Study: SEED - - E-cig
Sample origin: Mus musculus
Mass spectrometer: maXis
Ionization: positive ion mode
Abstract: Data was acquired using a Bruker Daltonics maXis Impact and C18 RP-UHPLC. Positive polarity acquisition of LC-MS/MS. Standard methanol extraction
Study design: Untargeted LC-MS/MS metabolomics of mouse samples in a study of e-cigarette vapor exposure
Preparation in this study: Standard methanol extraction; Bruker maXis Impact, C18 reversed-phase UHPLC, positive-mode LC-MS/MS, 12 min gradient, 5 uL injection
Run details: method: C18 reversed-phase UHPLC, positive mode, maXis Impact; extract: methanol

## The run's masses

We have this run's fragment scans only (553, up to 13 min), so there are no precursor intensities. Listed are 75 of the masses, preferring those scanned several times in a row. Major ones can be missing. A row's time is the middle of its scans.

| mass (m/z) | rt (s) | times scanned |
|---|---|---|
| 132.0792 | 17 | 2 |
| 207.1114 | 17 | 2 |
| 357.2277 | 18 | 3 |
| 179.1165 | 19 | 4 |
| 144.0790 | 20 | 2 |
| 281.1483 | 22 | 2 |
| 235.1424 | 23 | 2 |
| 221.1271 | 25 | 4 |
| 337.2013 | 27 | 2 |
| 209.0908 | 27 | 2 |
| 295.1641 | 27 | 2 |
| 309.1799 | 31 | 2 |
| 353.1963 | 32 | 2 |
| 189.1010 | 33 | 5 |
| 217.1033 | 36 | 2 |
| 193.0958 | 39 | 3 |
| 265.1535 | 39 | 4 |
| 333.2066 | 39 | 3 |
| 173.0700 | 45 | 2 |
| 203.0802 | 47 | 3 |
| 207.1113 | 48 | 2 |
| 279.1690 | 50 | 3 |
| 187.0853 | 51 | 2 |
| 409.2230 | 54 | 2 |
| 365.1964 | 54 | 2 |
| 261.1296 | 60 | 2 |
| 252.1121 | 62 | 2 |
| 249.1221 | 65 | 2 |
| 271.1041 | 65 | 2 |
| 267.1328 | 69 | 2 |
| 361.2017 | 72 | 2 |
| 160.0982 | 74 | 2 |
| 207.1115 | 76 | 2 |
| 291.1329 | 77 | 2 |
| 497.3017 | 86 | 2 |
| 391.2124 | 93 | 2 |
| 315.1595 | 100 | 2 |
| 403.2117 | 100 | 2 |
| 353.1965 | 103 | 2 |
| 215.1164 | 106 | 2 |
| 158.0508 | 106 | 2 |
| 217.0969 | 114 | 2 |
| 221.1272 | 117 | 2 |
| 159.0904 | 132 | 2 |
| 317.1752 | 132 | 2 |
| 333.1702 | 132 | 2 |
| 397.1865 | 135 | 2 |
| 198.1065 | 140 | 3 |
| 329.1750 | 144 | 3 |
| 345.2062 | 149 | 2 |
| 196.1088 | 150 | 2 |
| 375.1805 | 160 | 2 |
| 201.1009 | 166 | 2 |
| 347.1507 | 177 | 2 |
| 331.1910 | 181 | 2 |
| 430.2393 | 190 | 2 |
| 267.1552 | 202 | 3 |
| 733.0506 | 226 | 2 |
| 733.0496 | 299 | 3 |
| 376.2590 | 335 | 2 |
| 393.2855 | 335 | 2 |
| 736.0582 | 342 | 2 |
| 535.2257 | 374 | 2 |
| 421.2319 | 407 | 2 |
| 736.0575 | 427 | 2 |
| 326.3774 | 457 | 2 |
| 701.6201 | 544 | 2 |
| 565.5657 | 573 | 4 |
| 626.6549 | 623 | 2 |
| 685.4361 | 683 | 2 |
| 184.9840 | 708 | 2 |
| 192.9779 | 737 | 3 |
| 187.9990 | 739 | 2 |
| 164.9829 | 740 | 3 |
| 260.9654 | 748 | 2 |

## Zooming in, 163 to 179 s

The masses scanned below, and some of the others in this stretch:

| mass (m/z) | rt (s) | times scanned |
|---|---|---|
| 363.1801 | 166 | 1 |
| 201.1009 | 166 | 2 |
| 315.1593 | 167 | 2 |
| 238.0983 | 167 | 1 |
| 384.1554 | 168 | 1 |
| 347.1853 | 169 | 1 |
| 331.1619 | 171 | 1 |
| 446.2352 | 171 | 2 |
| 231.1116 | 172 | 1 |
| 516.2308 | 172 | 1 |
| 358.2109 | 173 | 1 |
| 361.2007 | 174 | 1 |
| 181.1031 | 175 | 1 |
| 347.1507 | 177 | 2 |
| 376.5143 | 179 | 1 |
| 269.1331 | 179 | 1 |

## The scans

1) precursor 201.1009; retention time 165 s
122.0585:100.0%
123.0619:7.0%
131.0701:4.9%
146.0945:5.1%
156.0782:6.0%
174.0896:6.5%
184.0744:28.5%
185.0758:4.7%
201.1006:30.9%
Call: Tentative composition C12H13N2O+.
Peak formulas, by exact mass:
  m/z 122.0585 C7H8NO+ (C5H5N lost)
  m/z 146.0945 C10H12N+ (C2HNO lost)
  m/z 156.0782 C11H10N+ (CH3NO lost)
  m/z 174.0896 C11H12NO+ (HCN lost)
  m/z 201.1006 precursor

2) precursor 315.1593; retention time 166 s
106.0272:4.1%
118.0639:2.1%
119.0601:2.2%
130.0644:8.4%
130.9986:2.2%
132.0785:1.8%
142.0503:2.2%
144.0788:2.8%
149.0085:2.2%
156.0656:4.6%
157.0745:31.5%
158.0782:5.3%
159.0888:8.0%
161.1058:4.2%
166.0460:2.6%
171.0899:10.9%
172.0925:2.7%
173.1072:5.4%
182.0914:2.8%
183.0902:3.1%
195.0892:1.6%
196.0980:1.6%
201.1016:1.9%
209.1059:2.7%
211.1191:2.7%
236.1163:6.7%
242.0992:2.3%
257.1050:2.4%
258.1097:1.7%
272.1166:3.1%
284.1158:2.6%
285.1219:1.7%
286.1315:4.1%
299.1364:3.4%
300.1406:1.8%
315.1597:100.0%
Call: Probably not a sample metabolite as such: calcium adduct ion, CaC16H25N3O+.

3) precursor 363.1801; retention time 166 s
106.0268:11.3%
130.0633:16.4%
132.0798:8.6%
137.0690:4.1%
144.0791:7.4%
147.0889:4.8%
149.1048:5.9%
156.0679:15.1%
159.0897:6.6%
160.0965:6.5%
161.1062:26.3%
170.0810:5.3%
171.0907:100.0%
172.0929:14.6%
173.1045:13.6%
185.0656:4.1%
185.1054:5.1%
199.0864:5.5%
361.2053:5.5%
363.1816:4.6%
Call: By mass alone: 173.1045 C11H13N2+, 144.0791 C10H10N+.

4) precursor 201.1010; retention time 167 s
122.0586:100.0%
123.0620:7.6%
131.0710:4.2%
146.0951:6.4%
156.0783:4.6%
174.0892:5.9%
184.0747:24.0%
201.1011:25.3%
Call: Tentative composition C12H13N2O+.
Peak formulas, by exact mass:
  m/z 122.0586 C7H8NO+ (C5H5N lost)
  m/z 146.0951 C10H12N+ (C2HNO lost)
  m/z 156.0783 C11H10N+ (CH3NO lost)
  m/z 174.0892 C11H12NO+ (HCN lost)
  m/z 201.1011 precursor

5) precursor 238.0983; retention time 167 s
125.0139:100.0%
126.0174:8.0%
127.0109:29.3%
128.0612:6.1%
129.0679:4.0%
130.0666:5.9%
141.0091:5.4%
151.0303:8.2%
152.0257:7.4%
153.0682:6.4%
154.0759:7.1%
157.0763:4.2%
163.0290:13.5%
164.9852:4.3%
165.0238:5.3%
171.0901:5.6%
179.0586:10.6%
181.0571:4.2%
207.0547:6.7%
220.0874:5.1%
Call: The ion is C13H17ClNO+. Class: Benzene and substituted derivatives. A better scan would help confirm this.
Peak formulas, by exact mass:
  m/z 125.0139 C7H6Cl+
  m/z 129.0679 C10H9+
  m/z 141.0091 C7H6ClO+ (C6H11N lost)
  m/z 157.0763 C9H14Cl+ (C4H3NO lost)
  m/z 163.0290 C10H8Cl+ (C3H9NO lost)
  m/z 207.0547 C12H12ClO+ (CH5N lost)
  m/z 220.0874 C13H15ClN+ (H2O lost)

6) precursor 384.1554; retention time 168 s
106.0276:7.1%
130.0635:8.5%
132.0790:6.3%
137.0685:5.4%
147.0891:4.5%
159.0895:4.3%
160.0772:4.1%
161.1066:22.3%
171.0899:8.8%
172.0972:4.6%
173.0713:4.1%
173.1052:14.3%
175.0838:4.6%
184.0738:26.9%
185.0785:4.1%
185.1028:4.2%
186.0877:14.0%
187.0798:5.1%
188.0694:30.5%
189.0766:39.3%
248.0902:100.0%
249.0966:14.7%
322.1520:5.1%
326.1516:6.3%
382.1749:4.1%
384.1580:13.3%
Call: By mass alone: 173.1052 C11H13N2+.

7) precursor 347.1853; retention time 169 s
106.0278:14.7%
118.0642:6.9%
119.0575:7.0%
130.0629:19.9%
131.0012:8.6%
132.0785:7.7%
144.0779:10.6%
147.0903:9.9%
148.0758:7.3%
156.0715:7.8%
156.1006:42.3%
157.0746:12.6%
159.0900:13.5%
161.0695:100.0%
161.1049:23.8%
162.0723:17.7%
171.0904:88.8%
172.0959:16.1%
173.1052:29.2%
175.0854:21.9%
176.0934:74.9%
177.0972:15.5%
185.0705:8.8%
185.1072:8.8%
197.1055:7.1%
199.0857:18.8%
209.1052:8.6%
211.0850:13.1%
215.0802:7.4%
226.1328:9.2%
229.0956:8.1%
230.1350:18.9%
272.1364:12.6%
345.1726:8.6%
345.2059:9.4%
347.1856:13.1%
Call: By mass alone: 173.1052 C11H13N2+, 161.1049 C10H13N2+, 157.0746 C10H9N2+, 147.0903 C9H11N2+, 118.0642 C8H8N+. Formula candidates: C19H28N2O2P+ 0.31.

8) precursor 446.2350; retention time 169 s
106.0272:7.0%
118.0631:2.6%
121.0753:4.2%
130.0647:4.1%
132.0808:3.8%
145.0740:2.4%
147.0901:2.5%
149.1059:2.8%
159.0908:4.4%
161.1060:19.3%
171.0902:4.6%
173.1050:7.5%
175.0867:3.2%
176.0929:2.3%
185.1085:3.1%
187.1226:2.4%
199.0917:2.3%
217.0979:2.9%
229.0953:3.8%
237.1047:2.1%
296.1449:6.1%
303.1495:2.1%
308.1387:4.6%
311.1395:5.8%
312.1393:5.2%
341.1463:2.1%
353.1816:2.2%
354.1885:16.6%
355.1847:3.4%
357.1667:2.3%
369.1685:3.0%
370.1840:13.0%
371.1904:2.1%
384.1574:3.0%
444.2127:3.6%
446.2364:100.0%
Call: By mass alone: 173.1050 C11H13N2+, 161.1060 C10H13N2+, 149.1059 C9H13N2+, 147.0901 C9H11N2+, 145.0740 C9H9N2+, 118.0631 C8H8N+.

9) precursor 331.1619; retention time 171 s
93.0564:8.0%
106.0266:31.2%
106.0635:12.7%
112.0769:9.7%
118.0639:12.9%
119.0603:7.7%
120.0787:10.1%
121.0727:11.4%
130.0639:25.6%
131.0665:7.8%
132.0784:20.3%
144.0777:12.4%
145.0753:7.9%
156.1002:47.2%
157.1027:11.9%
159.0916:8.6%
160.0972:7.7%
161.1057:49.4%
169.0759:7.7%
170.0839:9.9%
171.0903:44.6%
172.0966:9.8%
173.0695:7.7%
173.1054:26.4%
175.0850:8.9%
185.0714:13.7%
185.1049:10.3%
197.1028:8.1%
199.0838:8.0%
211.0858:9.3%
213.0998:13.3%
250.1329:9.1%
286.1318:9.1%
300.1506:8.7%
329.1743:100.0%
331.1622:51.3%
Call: Neutral losses: C6H10O4 to 185.1049. By mass alone: 173.1054 C11H13N2+, 161.1057 C10H13N2+, 156.1002 C8H14NO2+, 120.0787 C8H10N+, 118.0639 C8H8N+, 106.0635 C7H8N+.

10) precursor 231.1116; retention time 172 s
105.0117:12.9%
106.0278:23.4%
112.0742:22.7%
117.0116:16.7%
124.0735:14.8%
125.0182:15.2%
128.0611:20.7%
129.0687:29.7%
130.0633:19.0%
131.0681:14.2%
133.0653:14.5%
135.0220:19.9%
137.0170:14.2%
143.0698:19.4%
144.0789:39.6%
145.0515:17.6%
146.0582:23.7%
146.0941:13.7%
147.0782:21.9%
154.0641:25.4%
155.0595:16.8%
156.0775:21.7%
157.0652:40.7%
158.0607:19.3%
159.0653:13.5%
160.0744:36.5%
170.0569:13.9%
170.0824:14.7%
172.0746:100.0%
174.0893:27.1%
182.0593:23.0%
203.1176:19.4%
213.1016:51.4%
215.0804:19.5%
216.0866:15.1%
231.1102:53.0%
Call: The ion is C13H15N2O2+.
Peak formulas, by exact mass:
  m/z 106.0278 C6H4NO+
  m/z 112.0742 C6H10NO+
  m/z 124.0735 C7H10NO+
  m/z 128.0611 C10H8+•
  m/z 129.0687 C10H9+
  m/z 144.0789 C10H10N+ (C3H5NO2 lost)
  m/z 145.0515 C9H7NO+•
  m/z 146.0582 C9H8NO+ (C4H7NO lost)
  m/z 146.0941 C10H12N+ (C3H3NO2 lost)
  m/z 147.0782 C10H11O+ (C3H4N2O lost)
  m/z 154.0641 C11H8N+ (C2H7NO2 lost)
  m/z 155.0595 C10H7N2+ (C3H8O2 lost)
  m/z 159.0653 C10H9NO+•
  m/z 160.0744 C10H10NO+ (C3H5NO lost)
  m/z 170.0824 C11H10N2+•
  m/z 172.0746 C11H10NO+ (C2H5NO lost)
  m/z 174.0893 C11H12NO+ (C2H3NO lost)
  m/z 216.0866 C12H12N2O2+•
  m/z 231.1102 precursor

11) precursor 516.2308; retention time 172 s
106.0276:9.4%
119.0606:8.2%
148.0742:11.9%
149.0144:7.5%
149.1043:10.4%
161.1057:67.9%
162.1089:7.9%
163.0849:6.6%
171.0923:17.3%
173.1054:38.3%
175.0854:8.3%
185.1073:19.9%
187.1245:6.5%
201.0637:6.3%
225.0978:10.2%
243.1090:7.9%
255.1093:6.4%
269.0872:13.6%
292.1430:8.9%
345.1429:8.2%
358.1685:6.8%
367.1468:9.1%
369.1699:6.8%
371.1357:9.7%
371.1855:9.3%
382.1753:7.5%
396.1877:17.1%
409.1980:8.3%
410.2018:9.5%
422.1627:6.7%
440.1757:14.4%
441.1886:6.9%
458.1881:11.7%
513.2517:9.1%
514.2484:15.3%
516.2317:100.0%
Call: By mass alone: 173.1054 C11H13N2+, 161.1057 C10H13N2+.

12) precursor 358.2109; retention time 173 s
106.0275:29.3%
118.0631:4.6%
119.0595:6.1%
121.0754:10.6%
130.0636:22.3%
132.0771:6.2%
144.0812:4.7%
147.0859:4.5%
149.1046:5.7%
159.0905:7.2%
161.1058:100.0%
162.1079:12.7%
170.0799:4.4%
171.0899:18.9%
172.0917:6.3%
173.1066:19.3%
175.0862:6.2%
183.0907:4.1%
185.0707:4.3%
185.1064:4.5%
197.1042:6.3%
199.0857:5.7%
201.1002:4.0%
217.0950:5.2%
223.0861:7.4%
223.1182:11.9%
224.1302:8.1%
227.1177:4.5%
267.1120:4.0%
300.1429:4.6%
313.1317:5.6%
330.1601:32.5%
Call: By mass alone: 161.1058 C10H13N2+, 119.0595 C7H7N2+.

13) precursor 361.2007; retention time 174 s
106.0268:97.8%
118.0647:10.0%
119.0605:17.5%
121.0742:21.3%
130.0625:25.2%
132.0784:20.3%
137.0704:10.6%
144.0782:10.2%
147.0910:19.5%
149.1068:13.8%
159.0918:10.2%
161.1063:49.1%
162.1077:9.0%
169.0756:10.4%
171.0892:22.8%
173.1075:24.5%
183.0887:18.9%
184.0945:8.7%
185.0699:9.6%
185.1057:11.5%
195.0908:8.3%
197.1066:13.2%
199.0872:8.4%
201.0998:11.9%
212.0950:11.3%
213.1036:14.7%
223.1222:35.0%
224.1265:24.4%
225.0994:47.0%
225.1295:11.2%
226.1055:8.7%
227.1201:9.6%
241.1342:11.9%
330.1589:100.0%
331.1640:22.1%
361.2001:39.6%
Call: Neutral losses: CH5N to 330.1589. By mass alone: 121.0742 C7H9N2+.

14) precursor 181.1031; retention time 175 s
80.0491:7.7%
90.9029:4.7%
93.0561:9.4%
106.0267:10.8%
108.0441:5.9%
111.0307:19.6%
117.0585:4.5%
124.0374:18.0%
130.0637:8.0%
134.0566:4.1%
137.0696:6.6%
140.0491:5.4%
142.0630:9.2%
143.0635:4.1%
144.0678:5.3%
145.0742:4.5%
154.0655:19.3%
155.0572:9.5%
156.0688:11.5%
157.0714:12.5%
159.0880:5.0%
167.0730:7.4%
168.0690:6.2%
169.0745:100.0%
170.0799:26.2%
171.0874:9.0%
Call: No annotation.

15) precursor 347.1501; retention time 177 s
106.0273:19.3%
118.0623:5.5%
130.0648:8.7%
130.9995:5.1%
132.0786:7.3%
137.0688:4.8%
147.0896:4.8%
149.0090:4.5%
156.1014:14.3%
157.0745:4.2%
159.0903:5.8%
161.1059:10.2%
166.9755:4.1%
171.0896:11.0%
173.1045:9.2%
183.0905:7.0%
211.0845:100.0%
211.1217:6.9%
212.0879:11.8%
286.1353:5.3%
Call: By mass alone: 161.1059 C10H13N2+.

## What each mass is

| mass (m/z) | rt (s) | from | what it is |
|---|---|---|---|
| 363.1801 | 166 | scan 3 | not assigned |
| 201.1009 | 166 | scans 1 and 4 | tentatively C12H13N2O+ |
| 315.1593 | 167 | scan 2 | probably a calcium adduct ion |
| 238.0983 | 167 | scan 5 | probably C13H17ClNO+ |
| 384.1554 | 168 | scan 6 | not assigned |
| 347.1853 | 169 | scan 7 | not assigned |
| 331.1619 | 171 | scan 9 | not assigned |
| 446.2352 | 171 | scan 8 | not assigned |
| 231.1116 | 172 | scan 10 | C13H15N2O2+ |
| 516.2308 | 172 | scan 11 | not assigned |
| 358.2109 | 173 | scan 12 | not assigned |
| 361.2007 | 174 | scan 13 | not assigned |
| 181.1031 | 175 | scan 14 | not assigned |
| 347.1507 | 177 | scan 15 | not assigned |
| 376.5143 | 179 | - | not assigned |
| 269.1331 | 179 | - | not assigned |